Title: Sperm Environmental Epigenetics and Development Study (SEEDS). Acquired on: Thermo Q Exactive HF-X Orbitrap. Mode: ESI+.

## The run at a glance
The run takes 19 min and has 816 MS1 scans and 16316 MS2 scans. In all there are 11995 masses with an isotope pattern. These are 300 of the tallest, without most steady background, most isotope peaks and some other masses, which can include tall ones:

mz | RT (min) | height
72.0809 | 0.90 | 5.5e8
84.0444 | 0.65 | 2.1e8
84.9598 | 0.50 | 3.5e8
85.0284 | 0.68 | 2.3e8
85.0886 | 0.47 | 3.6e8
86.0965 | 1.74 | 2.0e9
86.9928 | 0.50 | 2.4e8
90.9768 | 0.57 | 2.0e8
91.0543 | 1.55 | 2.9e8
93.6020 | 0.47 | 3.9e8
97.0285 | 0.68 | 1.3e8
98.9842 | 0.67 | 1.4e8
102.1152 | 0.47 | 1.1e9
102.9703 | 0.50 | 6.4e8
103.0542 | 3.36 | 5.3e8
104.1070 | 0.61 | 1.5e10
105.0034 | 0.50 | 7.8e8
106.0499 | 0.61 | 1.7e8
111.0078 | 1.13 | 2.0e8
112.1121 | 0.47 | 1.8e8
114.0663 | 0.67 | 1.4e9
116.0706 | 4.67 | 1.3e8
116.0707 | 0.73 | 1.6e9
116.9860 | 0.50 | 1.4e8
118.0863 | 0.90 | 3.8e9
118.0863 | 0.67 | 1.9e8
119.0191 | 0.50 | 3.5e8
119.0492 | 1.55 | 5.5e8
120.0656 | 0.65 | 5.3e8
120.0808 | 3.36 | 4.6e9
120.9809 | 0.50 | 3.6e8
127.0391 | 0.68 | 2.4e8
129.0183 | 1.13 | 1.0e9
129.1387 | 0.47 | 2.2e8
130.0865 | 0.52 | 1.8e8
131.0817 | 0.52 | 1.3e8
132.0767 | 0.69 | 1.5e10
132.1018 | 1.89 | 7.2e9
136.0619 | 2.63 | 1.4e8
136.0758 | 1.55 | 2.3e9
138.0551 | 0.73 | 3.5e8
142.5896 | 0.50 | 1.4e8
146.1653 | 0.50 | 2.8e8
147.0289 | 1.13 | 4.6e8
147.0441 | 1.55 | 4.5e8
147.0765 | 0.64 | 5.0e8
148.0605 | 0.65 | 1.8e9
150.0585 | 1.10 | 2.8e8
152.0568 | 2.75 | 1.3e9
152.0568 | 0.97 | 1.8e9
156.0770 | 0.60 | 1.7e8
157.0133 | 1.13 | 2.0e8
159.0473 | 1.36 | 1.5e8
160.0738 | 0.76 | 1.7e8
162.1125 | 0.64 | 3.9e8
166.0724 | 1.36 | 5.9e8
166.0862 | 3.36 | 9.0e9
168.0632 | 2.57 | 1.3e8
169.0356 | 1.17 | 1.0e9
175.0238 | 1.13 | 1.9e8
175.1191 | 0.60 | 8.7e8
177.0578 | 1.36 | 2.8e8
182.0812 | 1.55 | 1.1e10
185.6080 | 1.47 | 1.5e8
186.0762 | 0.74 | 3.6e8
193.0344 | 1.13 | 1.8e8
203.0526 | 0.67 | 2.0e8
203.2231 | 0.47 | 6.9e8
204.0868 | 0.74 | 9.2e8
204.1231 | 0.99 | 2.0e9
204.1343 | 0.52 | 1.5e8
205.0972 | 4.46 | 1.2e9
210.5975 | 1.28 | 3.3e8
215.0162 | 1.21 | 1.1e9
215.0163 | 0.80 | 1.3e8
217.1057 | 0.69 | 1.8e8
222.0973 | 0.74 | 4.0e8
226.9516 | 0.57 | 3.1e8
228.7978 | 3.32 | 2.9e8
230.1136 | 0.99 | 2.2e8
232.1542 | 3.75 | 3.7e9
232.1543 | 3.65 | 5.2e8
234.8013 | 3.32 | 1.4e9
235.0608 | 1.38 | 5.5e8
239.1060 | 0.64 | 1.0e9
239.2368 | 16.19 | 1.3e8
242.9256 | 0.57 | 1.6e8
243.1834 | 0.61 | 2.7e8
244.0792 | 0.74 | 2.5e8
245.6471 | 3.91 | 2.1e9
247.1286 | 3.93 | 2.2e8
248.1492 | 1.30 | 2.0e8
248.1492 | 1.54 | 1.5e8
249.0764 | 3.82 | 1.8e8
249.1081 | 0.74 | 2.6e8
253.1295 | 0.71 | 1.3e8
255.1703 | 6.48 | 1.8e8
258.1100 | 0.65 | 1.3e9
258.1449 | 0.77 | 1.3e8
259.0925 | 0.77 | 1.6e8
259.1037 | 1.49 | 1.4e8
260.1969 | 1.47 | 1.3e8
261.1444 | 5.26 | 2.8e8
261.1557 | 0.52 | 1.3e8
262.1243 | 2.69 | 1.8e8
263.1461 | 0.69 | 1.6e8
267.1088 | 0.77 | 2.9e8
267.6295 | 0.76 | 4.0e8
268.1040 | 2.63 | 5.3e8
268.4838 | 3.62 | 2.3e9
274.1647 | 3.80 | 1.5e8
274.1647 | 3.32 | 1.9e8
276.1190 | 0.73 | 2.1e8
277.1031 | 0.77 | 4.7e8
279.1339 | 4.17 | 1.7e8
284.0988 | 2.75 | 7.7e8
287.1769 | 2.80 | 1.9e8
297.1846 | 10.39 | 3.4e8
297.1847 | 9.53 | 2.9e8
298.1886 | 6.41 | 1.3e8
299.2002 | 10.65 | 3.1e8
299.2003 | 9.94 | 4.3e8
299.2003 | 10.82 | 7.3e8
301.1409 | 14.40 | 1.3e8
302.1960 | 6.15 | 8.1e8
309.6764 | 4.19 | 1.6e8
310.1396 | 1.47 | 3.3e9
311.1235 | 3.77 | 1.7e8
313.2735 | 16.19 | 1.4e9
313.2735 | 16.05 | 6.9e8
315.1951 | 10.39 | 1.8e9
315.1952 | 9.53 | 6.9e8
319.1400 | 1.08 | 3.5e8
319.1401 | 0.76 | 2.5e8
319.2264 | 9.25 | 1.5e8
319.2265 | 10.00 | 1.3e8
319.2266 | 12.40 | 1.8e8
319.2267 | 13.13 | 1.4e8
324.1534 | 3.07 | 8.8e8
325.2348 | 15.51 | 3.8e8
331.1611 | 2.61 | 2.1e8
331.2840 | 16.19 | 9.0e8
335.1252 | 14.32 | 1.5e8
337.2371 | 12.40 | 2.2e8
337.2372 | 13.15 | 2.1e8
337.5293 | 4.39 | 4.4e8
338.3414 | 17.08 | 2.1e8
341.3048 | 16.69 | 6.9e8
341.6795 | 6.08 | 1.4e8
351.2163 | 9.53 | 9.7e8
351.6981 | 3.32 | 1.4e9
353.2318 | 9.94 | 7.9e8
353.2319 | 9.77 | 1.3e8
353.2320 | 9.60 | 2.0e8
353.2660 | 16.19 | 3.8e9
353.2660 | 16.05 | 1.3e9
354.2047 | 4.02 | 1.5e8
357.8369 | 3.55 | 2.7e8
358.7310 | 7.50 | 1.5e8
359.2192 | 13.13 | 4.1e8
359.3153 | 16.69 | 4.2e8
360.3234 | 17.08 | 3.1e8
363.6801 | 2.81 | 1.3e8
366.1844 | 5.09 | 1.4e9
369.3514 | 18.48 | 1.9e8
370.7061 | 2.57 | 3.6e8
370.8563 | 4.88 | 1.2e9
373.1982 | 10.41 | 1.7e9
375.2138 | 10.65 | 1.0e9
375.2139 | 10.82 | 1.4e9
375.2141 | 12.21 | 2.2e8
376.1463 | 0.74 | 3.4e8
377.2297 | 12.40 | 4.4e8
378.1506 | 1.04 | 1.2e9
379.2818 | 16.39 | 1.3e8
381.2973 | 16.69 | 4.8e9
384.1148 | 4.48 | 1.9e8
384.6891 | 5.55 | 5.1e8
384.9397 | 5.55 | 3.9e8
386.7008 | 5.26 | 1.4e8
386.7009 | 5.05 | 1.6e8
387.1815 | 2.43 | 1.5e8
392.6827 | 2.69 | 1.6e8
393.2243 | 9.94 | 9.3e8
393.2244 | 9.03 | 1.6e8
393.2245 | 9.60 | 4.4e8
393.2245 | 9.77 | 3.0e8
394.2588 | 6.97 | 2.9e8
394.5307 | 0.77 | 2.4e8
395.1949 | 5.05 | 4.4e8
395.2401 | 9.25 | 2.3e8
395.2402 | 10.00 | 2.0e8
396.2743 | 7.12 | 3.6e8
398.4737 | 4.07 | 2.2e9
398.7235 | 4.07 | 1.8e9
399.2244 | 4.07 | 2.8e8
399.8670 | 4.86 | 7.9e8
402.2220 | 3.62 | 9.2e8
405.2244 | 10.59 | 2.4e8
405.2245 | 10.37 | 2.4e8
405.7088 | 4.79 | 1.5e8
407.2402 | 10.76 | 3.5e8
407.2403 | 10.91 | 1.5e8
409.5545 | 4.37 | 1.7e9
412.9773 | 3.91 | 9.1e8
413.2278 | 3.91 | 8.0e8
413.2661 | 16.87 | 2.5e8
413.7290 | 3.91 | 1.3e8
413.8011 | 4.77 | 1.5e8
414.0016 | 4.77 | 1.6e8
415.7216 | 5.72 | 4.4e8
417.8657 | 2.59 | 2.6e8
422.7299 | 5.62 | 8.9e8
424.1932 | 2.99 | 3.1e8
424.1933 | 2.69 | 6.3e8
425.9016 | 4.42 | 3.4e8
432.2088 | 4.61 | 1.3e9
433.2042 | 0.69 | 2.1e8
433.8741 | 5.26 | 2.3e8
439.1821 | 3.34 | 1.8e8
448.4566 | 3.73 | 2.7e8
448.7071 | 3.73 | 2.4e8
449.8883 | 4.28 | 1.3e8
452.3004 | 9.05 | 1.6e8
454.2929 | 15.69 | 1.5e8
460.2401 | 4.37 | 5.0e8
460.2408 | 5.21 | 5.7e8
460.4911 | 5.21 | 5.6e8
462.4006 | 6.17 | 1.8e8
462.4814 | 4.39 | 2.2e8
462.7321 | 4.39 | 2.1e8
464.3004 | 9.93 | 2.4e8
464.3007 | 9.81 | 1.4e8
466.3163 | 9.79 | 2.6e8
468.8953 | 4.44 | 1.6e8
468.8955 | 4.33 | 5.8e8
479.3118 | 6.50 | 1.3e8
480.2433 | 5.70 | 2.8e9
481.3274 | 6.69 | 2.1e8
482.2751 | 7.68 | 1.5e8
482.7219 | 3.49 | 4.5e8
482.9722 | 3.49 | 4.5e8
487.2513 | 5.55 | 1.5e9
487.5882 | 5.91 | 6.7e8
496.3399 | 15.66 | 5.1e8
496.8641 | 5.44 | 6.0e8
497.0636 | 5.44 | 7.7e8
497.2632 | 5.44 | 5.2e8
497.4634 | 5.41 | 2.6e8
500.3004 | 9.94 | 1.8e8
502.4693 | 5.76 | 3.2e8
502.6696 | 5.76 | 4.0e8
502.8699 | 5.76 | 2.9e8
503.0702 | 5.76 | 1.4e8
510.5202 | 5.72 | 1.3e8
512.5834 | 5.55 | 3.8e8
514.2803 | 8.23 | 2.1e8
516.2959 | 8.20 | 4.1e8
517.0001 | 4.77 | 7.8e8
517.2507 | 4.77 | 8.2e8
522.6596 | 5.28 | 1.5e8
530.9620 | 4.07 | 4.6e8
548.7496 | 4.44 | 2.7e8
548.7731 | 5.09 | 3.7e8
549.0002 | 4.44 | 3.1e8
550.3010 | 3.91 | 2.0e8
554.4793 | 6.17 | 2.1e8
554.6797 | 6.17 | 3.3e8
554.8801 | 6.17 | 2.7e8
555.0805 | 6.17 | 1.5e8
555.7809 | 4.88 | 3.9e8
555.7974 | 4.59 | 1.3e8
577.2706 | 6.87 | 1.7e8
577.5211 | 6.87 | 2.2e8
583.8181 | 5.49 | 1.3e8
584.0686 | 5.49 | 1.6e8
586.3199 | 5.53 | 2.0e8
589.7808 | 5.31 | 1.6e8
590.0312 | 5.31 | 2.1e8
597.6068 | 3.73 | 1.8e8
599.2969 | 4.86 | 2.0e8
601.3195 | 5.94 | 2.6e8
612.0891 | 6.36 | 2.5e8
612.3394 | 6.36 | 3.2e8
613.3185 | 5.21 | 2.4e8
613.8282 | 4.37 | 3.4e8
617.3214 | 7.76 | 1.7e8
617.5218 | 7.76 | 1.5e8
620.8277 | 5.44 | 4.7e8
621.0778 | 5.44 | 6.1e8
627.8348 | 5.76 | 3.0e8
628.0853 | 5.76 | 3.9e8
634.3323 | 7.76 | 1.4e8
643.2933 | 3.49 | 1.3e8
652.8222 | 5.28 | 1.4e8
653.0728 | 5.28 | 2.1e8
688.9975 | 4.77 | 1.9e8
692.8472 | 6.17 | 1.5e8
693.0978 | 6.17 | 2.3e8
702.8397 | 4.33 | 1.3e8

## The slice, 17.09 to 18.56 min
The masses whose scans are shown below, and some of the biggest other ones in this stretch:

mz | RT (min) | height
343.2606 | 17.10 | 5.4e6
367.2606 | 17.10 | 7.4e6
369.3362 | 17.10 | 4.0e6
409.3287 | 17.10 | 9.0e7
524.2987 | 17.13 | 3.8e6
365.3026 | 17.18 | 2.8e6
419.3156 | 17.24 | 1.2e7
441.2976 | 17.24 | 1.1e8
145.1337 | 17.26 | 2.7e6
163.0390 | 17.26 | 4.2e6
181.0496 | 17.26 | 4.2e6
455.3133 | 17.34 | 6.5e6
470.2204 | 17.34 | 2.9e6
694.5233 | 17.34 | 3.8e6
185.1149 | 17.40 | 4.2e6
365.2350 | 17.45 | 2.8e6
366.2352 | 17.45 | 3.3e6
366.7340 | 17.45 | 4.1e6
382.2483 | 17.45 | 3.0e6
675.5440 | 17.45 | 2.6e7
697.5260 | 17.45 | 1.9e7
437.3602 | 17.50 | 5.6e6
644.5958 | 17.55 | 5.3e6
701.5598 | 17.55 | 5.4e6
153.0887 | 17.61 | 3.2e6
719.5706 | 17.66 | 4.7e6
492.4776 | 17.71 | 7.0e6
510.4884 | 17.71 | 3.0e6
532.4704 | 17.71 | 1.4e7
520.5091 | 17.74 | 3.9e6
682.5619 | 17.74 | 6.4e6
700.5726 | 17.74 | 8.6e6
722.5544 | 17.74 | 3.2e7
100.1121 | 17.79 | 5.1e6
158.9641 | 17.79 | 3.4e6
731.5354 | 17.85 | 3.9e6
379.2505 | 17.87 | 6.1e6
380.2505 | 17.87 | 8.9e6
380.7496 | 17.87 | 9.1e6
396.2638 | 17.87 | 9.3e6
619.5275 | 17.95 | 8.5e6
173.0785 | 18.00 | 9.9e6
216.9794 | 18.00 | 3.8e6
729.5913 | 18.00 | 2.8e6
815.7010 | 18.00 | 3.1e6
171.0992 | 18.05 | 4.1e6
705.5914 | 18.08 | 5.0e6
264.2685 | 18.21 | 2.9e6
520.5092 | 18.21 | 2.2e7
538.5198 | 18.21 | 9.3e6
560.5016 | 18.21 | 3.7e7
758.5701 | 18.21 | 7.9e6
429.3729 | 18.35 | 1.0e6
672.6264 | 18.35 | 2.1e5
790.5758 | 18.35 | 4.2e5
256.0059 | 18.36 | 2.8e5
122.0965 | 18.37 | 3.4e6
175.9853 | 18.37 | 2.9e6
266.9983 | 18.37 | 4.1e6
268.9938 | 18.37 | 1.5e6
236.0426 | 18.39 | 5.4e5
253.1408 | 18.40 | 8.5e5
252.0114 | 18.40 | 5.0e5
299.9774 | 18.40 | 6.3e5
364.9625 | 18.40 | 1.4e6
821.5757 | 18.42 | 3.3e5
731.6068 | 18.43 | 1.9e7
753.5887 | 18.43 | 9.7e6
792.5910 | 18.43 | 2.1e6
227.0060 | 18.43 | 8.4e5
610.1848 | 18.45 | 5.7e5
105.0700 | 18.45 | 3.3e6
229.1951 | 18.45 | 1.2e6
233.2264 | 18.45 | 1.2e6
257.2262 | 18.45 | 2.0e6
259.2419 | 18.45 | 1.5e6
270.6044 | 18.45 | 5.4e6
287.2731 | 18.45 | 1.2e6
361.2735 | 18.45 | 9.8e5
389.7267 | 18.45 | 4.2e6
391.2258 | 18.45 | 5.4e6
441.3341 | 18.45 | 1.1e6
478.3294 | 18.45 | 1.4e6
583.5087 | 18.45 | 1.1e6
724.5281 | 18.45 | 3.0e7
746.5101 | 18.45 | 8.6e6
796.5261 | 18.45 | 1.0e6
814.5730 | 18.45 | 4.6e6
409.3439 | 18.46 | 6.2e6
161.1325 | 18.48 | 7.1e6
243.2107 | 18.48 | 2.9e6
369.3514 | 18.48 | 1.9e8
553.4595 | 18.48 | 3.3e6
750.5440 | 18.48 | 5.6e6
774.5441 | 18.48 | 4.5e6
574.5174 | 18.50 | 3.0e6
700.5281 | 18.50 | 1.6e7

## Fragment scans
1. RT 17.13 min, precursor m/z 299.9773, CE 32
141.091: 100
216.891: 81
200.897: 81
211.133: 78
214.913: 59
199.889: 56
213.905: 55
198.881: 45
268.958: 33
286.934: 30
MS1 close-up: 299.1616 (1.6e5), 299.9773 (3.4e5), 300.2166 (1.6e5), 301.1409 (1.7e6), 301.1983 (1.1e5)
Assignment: Likely inorganic or metal-containing ion.

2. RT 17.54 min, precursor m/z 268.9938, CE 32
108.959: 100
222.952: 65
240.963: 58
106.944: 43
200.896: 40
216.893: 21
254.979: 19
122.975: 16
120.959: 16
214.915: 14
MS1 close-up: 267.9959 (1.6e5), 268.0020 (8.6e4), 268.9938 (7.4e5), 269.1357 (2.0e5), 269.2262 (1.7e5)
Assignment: Likely inorganic or metal-containing ion.

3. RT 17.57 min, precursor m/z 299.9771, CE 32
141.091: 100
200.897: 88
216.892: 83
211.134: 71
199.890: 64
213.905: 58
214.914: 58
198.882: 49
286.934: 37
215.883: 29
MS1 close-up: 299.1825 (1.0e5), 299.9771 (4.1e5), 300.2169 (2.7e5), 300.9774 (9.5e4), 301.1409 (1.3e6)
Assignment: Likely inorganic or metal-containing ion.

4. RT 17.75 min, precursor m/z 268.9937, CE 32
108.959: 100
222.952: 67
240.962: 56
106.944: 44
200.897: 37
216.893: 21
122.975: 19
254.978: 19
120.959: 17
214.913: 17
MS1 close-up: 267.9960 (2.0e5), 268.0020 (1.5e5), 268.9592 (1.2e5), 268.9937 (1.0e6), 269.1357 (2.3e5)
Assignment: Likely inorganic or metal-containing ion.

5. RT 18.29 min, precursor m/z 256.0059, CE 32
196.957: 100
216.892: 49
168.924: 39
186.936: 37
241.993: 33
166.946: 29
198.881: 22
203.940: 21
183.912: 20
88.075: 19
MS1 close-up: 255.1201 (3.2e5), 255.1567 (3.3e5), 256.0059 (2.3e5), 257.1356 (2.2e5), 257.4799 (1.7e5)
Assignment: Likely inorganic or metal-containing ion.

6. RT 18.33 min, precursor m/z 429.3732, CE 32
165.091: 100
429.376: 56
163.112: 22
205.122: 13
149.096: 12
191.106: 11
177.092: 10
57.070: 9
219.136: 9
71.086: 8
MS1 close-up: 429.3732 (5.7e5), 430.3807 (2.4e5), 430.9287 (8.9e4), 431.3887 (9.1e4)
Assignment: Formula candidates: C29H49O2+, score 0.87. Under C29H49O2+: assigned ions: 205.122 C13H17O2+, 191.106 C12H15O2+, 177.092 C11H13O2+, 165.091 C10H13O2+, 163.112 C11H15O+, 149.096 C10H13O+, 71.086 C5H11+, 57.070 C4H9+.

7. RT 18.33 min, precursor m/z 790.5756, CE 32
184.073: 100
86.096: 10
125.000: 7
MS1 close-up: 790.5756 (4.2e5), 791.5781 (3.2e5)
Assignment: ether phosphatidylcholine; PC O-38:7; C46H80NO7P; [M+H]+. Only the total of carbons and double bonds is known.
Assigned peaks:
- 86.096 C5H12N+
- 125.000 C2H6O4P+
- 184.073 C5H15NO4P+

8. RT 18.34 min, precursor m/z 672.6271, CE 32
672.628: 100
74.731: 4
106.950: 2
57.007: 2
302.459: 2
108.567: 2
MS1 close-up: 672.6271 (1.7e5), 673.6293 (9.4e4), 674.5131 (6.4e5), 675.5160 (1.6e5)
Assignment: Ion formula C42H83NNaO3+; adduct and structure open. Another ion of the same compound would help confirm this.

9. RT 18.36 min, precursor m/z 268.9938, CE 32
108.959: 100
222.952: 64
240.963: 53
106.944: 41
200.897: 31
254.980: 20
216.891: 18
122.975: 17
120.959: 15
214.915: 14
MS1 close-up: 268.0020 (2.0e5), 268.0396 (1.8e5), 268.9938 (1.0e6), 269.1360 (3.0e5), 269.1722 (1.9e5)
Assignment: Likely inorganic or metal-containing ion.

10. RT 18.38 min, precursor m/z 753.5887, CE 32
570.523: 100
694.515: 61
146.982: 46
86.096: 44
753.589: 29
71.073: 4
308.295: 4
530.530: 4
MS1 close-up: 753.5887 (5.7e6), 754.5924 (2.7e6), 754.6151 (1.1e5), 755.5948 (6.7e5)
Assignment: [M+Na]+ of SM 36:1;O2, C41H83N2O6P.
Assigned peaks:
- 86.096 C5H12N+
- 146.982 C2H5NaO4P+
- 308.295 C20H38NO+
- 530.530 C36H68NO+
- 570.523 C36H69NNaO2+
- 694.515 C38H74NNaO6P+ loss of C3H9N
- 753.589 C41H83N2NaO6P+ precursor

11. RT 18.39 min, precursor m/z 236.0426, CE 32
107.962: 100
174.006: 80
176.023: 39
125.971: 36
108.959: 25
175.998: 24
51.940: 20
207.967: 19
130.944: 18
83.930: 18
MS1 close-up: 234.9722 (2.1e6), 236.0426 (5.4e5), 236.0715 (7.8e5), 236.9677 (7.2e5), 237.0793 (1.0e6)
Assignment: Likely inorganic or metal-containing ion. The spectrum may be mixed.

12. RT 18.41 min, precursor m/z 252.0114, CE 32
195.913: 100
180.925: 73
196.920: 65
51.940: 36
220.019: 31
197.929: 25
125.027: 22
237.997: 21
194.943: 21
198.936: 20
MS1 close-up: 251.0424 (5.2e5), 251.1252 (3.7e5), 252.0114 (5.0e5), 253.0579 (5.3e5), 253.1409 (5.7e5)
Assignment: Likely inorganic or metal-containing ion.

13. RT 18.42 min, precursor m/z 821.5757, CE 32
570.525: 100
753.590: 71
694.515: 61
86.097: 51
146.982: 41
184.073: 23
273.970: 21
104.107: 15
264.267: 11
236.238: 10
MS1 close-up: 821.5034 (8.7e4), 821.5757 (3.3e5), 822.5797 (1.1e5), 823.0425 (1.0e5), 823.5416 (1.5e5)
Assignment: Fragments with one fitting formula: 104.107 C5H14NO+, 86.097 C5H12N+. Possible markers: 104.107 (choline).

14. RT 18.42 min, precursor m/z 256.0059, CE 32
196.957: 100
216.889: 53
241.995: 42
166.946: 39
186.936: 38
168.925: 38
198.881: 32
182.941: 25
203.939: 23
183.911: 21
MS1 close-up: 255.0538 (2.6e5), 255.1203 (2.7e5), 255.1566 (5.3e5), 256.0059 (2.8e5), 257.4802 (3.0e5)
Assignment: Likely inorganic or metal-containing ion.

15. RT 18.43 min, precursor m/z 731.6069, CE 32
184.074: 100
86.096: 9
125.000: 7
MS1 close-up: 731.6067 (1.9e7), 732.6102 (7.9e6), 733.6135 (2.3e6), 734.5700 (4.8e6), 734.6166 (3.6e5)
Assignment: Comes out with scan 10, and the two masses fit one molecule, C41H83N2O6P, as [M+Na]+ there and [M+H]+ here. Level 3: SM 36:1;O2 | C41H83N2O6P | [M+H]+. Sum composition; the individual chains are not resolved.
Assigned peaks:
- 86.096 C5H12N+
- 125.000 C2H6O4P+
- 184.074 C5H15NO4P+

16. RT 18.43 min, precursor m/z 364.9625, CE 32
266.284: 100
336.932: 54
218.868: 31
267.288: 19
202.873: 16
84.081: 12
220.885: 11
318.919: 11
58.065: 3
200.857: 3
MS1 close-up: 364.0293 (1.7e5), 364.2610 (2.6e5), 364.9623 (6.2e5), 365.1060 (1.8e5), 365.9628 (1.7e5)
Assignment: Mass differences fit C2H4 to 336.932. Fragments with one fitting formula: 84.081 C5H10N+.

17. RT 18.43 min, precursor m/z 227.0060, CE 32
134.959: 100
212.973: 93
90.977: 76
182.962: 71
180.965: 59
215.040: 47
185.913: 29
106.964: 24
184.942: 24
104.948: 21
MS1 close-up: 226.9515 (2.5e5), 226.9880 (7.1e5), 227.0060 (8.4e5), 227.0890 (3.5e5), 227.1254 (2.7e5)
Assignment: Likely inorganic or metal-containing ion. The spectrum may be mixed.

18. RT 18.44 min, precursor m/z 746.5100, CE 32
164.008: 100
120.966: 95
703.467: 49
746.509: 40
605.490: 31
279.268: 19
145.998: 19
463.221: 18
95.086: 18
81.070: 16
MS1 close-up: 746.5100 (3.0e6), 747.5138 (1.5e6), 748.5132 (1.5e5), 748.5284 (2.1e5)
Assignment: Ion formula probably C41H74NNaO7P+. Likely class: Glycerophospholipids.
Assigned peaks:
- 81.070 C6H9+
- 95.086 C7H11+
- 145.998 C2H6NNaO3P+
- 164.008 C2H8NNaO4P+
- 279.268 C19H35O+
- 463.221 C23H37NaO6P+
- 605.490 C39H66NaO3+
- 703.467 C39H69NaO7P+ loss of C2H5N
- 746.509 C41H74NNaO7P+ precursor

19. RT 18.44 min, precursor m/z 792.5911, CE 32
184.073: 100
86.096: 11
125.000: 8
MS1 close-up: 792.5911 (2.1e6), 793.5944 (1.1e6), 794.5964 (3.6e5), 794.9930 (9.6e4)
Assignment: Level 3: PC O-38:6 | C46H82NO7P | [M+H]+.
Assigned peaks:
- 86.096 C5H12N+
- 125.000 C2H6O4P+
- 184.073 C5H15NO4P+

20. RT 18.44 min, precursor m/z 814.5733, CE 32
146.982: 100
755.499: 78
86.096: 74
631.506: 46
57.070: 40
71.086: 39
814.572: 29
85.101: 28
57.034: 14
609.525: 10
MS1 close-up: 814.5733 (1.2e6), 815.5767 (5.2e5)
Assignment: Likely the lipid PC O-38:6 (C46H82NO7P, [M+Na]+).
Assigned peaks:
- 57.034 C3H5O+
- 57.070 C4H9+
- 71.086 C5H11+
- 85.101 C6H13+
- 86.096 C5H12N+
- 146.982 C2H5NaO4P+
- 609.525 C41H69O3+
- 755.499 C43H73NaO7P+ loss of C3H9N
- 814.572 C46H82NNaO7P+ precursor

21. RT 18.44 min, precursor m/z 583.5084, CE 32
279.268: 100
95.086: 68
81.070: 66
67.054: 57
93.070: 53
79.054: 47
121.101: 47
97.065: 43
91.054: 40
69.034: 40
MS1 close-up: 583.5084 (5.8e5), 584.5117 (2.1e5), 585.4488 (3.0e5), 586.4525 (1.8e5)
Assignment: Ion formula probably C39H67O3+. Another ion of the same compound would help confirm this.
Assigned peaks:
- 67.054 C5H7+
- 69.034 C4H5O+
- 79.054 C6H7+
- 81.070 C6H9+
- 91.054 C7H7+
- 93.070 C7H9+
- 95.086 C7H11+
- 97.065 C6H9O+
- 121.101 C9H13+
- 279.268 C19H35O+

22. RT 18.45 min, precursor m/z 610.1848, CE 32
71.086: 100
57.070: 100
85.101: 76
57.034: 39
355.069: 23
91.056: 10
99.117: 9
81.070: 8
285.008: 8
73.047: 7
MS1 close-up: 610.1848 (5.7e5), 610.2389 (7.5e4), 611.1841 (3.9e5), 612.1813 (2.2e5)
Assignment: Likely siloxane background ion. This scan alone may not settle the call.

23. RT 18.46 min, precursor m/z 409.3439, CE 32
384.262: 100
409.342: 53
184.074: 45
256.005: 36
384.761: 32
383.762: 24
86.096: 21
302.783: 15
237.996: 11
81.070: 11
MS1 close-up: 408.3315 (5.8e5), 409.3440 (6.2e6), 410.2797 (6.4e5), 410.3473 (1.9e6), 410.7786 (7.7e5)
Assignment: Fragments with one fitting formula: 86.096 C5H12N+, 81.070 C6H9+.

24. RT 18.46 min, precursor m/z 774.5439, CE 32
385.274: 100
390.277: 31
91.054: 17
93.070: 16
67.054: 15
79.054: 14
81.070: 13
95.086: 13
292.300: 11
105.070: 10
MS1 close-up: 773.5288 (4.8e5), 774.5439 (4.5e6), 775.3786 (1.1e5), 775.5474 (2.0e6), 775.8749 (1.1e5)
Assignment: C45H76NO7P, [M+H]+: PE O-40:8 or an isomer (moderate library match). Sum composition; the individual chains are not resolved. Compound class: ether phosphatidylethanolamine.
Assigned peaks:
- 91.054 C7H7+
- 93.070 C7H9+
- 95.086 C7H11+
- 105.070 C8H9+
- 292.300 C20H38N+
- 385.274 C25H37O3+
- 390.277 C20H41NO4P+

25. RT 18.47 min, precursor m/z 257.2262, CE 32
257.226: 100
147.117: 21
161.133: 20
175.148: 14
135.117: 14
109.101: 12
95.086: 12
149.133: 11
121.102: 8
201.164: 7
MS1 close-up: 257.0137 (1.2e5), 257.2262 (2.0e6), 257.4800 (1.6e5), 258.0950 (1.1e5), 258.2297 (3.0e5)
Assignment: Ion formula C19H29+; adduct and structure open. Likely class: Steroids and steroid derivatives.
Assigned peaks:
- 95.086 C7H11+
- 109.101 C8H13+
- 121.102 C9H13+
- 135.117 C10H15+
- 147.117 C11H15+
- 149.133 C11H17+
- 161.133 C12H17+ loss of C7H12
- 175.148 C13H19+ loss of C6H10
- 201.164 C15H21+ loss of C4H8
- 257.226 C19H29+ precursor
Structure candidates, most likely first:
- Androstane-3,17-diol, CC12CCC3C(CCC4CC(O)CCC43C)C1CCC2O as [M+H-2H2O]+, p=0.10
- CC12CCCC1C1CC=C3CC(O)CCC3(C)C1CC2 as [M+H-H2O]+, p=0.09
- CC12CCCC=C1CCC1C2CCC2(C)C(O)CCC12 as [M+H-H2O]+, p=0.09
- not listed, p=0.72

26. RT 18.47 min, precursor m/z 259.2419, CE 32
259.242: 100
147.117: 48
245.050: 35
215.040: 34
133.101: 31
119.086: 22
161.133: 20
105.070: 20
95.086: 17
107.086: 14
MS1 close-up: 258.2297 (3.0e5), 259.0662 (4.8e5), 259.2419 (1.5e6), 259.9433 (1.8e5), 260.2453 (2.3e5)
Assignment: Ion formula probably C19H31+.
Assigned peaks:
- 95.086 C7H11+
- 105.070 C8H9+
- 107.086 C8H11+
- 119.086 C9H11+
- 133.101 C10H13+
- 147.117 C11H15+
- 161.133 C12H17+ loss of C7H14
- 259.242 C19H31+ precursor

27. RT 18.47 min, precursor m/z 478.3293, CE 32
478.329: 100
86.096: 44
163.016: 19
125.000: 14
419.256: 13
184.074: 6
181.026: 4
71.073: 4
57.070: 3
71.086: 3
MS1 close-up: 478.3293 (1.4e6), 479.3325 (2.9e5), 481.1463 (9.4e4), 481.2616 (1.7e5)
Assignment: Likely the lipid LPC 16:0 (C24H50NO7P, [M+H-H2O]+).
Assigned peaks:
- 57.070 C4H9+
- 71.086 C5H11+
- 86.096 C5H12N+
- 125.000 C2H6O4P+
- 163.016 C5H8O4P+
- 181.026 C5H10O5P+
- 184.074 C5H15NO4P+
- 419.256 C21H40O6P+ loss of C3H9N
- 478.329 C24H49NO6P+ precursor

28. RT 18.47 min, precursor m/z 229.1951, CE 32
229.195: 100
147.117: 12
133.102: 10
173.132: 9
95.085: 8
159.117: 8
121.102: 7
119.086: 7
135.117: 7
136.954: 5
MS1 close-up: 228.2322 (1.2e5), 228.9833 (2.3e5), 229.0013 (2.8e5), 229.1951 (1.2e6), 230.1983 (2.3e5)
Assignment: Ion formula C17H25+; adduct and structure open.
Assigned peaks:
- 95.085 C7H11+
- 119.086 C9H11+
- 121.102 C9H13+
- 133.102 C10H13+ loss of C7H12
- 135.117 C10H15+ loss of C7H10
- 147.117 C11H15+ loss of C6H10
- 159.117 C12H15+ loss of C5H10
- 173.132 C13H17+ loss of C4H8
- 229.195 C17H25+ precursor

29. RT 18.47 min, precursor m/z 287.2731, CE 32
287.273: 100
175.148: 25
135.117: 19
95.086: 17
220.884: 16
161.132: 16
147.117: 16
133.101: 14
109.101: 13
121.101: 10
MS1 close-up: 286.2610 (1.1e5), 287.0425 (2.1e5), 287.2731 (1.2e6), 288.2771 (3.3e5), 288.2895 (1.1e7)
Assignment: Fragments with one fitting formula: 161.132 C12H17+, 147.117 C11H15+, 135.117 C10H15+, 133.101 C10H13+, 121.101 C9H13+, 109.101 C8H13+, 95.086 C7H11+.

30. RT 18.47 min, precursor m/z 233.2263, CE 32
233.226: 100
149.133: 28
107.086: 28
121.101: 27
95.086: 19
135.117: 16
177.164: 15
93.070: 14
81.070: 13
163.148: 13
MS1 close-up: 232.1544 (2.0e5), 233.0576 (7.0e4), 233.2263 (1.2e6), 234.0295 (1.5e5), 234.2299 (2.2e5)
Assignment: Ion formula C17H29+; adduct and structure open.
Assigned peaks:
- 81.070 C6H9+
- 93.070 C7H9+
- 95.086 C7H11+
- 107.086 C8H11+
- 121.101 C9H13+
- 135.117 C10H15+ loss of C7H14
- 149.133 C11H17+ loss of C6H12
- 163.148 C12H19+ loss of C5H10
- 177.164 C13H21+ loss of C4H8
- 233.226 C17H29+ precursor

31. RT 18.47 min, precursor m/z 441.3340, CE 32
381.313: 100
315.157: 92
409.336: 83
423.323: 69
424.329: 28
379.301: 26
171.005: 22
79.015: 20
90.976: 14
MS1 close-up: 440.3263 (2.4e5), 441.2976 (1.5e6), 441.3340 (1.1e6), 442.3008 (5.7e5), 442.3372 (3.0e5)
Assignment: Mass differences fit H2O to 423.323, C2H4O2 to 381.313. The spectrum may be mixed.

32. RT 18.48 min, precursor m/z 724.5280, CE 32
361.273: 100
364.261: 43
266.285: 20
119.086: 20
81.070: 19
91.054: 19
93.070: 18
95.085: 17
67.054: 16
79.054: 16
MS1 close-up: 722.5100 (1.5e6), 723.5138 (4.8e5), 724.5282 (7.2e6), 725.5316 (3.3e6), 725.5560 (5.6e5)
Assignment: Ion formula C41H75NO7P+; adduct and structure open. Likely class: Glycerophospholipids.
Assigned peaks:
- 67.054 C5H7+
- 79.054 C6H7+
- 81.070 C6H9+
- 91.054 C7H7+
- 93.070 C7H9+
- 95.085 C7H11+
- 119.086 C9H11+
- 266.285 C18H36N+
- 361.273 C23H37O3+
- 364.261 C18H39NO4P+

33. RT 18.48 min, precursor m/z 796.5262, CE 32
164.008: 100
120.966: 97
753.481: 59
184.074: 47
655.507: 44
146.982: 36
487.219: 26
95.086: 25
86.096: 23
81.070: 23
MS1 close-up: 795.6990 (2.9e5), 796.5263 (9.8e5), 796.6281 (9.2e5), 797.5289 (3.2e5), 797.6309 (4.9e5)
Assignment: Comes out with scan 24, and the two masses fit one molecule, C45H76NO7P, as [M+H]+ there and [M+Na]+ here. That would make the ion C45H76NNaO7P+.
Assigned peaks:
- 81.070 C6H9+
- 86.096 C5H12N+
- 95.086 C7H11+
- 146.982 C2H5NaO4P+
- 164.008 C2H8NNaO4P+
- 753.481 C43H71NaO7P+ loss of C2H5N

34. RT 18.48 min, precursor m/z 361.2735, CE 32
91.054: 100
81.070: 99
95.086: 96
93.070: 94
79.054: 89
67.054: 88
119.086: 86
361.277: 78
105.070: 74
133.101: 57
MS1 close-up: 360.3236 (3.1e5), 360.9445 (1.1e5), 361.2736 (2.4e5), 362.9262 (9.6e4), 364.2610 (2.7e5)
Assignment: Elutes with scan 32, which has this ion among its fragments, so it may be a piece broken off in the ion source. Without that clue: [M+H]+ of C23H36O3. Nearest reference: *OCC1CO1 with * = one 20:4 acyl chain; the fit is partial. Double-bond position and branching are not determined.
Assigned peaks:
- 79.054 C6H7+
- 81.070 C6H9+
- 91.054 C7H7+
- 93.070 C7H9+
- 95.086 C7H11+
- 105.070 C8H9+
- 119.086 C9H11+
- 133.101 C10H13+
- 361.277 C23H37O3+ precursor

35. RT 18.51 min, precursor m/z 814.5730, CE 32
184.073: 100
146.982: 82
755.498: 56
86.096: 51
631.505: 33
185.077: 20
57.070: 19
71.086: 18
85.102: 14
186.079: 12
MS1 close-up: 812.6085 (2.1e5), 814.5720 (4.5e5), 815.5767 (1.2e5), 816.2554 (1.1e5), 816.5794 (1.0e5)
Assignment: Ion formula probably C46H82NNaO7P+. Likely class: Glycerophospholipids. This scan alone may not settle the call.
Assigned peaks:
- 57.070 C4H9+
- 71.086 C5H11+
- 85.102 C6H13+
- 86.096 C5H12N+
- 146.982 C2H5NaO4P+
- 755.498 C43H73NaO7P+ loss of C3H9N

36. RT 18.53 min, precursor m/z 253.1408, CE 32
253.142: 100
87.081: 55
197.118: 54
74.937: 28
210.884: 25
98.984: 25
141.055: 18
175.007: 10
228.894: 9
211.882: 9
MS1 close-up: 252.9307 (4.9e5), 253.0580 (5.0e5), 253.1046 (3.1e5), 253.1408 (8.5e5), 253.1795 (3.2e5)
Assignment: Ion formula probably C12H22NaO4+. This spectrum alone may not be enough to confirm it. The spectrum may be mixed.
Assigned peaks:
- 87.081 C5H11O+
- 141.055 C7H9O3+
- 197.118 C11H17O3+
- 253.142 C12H22NaO4+ precursor

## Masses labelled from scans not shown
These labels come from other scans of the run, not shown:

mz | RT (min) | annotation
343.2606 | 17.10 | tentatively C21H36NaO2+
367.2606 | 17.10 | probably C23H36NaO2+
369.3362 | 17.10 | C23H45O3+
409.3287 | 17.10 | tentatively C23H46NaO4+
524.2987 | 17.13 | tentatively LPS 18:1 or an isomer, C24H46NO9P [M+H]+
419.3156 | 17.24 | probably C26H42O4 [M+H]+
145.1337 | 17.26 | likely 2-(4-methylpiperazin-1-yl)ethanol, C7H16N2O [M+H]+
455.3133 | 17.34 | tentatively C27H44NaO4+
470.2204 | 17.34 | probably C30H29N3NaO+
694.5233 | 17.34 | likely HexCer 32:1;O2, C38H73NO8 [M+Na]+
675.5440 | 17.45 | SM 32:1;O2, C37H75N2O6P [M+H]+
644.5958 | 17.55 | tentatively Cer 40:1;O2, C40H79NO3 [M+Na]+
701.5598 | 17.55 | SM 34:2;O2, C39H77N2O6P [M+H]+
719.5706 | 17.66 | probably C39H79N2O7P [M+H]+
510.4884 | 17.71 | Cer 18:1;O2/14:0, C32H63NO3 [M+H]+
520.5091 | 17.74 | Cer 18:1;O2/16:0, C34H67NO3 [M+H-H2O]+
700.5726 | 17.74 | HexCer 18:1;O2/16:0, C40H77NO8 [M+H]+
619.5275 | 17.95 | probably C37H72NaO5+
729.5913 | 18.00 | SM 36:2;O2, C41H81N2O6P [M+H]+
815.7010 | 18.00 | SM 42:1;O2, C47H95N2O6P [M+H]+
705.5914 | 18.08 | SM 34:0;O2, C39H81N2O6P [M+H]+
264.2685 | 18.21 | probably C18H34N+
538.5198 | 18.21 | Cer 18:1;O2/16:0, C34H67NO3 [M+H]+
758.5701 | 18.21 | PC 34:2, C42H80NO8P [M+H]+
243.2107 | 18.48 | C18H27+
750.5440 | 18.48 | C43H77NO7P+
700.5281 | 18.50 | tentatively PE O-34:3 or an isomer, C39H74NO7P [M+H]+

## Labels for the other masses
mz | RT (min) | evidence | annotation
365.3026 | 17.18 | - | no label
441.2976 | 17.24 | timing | probably [M+Na]+ of the molecule that gives 419.3156 (C26H42O4)
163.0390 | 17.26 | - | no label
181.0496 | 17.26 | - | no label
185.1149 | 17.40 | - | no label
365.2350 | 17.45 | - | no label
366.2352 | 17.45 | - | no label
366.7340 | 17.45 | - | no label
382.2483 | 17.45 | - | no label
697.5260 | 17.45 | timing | probably [M+Na]+ of the molecule that gives 675.5440 (SM 32:1;O2)
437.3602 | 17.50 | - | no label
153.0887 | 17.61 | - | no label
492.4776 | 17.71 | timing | probably [M+H-H2O]+ of the molecule that gives 510.4884 (Cer 18:1;O2/14:0)
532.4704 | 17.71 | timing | probably [M+Na]+ of the molecule that gives 510.4884 (Cer 18:1;O2/14:0)
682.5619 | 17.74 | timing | probably [M+H-H2O]+ of the molecule that gives 700.5726 (HexCer 18:1;O2/16:0)
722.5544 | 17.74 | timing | probably [M+Na]+ of the molecule that gives 700.5726 (HexCer 18:1;O2/16:0)
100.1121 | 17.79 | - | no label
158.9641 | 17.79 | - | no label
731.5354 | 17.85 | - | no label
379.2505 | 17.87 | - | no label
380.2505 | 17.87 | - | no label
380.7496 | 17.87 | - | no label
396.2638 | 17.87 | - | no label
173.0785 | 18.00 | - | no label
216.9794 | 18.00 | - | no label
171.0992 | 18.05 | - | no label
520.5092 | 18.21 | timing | probably [M+H-H2O]+ of the molecule that gives 538.5198 (Cer 18:1;O2/16:0)
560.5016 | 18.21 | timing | probably [M+Na]+ of the molecule that gives 538.5198 (Cer 18:1;O2/16:0)
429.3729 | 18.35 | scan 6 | no label
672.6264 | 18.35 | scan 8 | probably C42H83NNaO3+
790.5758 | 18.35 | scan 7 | PC O-38:7, C46H80NO7P [M+H]+
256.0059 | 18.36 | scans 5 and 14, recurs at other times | probably an inorganic or metal-containing ion (perhaps background, or a peak's tail)
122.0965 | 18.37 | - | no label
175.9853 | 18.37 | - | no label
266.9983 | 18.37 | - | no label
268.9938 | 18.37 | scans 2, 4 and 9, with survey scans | probably an isotope peak of 266.9983
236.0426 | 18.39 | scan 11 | probably an inorganic or metal-containing ion
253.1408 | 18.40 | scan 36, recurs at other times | tentatively C12H22NaO4+ (the spectrum may be mixed) (perhaps background, or a peak's tail)
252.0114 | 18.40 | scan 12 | probably an inorganic or metal-containing ion
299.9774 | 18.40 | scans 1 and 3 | probably an inorganic or metal-containing ion
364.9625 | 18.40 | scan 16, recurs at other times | no label (perhaps background, or a peak's tail)
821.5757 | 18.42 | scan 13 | no label
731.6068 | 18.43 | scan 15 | SM 36:1;O2, C41H83N2O6P [M+H]+
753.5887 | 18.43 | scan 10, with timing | probably [M+Na]+ of the molecule that gives 731.6068 (SM 36:1;O2)
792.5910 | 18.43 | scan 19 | PC O-38:6, C46H82NO7P [M+H]+
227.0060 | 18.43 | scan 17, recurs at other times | probably an inorganic or metal-containing ion (perhaps background, or a peak's tail)
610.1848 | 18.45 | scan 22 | probably a siloxane background ion
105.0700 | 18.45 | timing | probably an in-source fragment of the molecule that gives 774.5441 (tentatively PE O-40:8 or an isomer)
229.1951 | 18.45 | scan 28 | C17H25+
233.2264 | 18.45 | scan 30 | C17H29+
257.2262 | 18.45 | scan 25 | C19H29+
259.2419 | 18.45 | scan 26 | tentatively C19H31+
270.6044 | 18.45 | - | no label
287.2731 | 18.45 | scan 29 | no label
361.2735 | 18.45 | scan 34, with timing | C23H37O3+, probably an in-source fragment of the molecule that gives 724.5281 (C41H75NO7P+)
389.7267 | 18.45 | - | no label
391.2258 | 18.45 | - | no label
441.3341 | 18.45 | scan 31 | no label
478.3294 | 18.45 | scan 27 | likely LPC 16:0, C24H50NO7P [M+H-H2O]+
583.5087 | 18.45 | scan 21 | tentatively C39H67O3+
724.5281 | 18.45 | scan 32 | C41H75NO7P+
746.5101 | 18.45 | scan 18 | tentatively C41H74NNaO7P+
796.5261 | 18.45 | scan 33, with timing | probably [M+Na]+ of the molecule that gives 774.5441 (tentatively PE O-40:8 or an isomer)
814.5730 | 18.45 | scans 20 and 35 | likely PC O-38:6, C46H82NO7P [M+Na]+
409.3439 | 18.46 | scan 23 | no label
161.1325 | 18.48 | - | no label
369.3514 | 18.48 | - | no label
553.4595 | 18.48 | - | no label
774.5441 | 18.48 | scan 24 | tentatively PE O-40:8 or an isomer, C45H76NO7P [M+H]+
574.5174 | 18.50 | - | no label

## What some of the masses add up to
- At 17.24 min, 2 masses probably come from one molecule, C26H42O4: 419.3156 [M+H]+ and 441.2976 [M+Na]+.
- At 17.45 min, 2 masses probably come from one molecule, SM 32:1;O2 (C37H75N2O6P): 675.5440 [M+H]+ and 697.5260 [M+Na]+.
- At 17.71 min, 3 masses probably come from one molecule, Cer 18:1;O2/14:0 (C32H63NO3): 510.4884 [M+H]+, 532.4704 [M+Na]+ and 492.4776 [M+H-H2O]+.
- At 17.74 min, 3 masses probably come from one molecule, HexCer 18:1;O2/16:0 (C40H77NO8): 700.5726 [M+H]+, 722.5544 [M+Na]+ and 682.5619 [M+H-H2O]+.
- At 18.21 min, 3 masses probably come from one molecule, Cer 18:1;O2/16:0 (C34H67NO3): 538.5198 [M+H]+, 560.5016 [M+Na]+ and 520.5092 [M+H-H2O]+.
- At 18.43 min, 2 masses probably come from one molecule, SM 36:1;O2 (C41H83N2O6P): 731.6068 [M+H]+ and 753.5887 [M+Na]+.
- At 18.48 min, 3 masses probably come from one molecule, tentatively PE O-40:8 or an isomer (C45H76NO7P): 774.5441 [M+H]+, 796.5261 [M+Na]+ and 105.0700 fragment.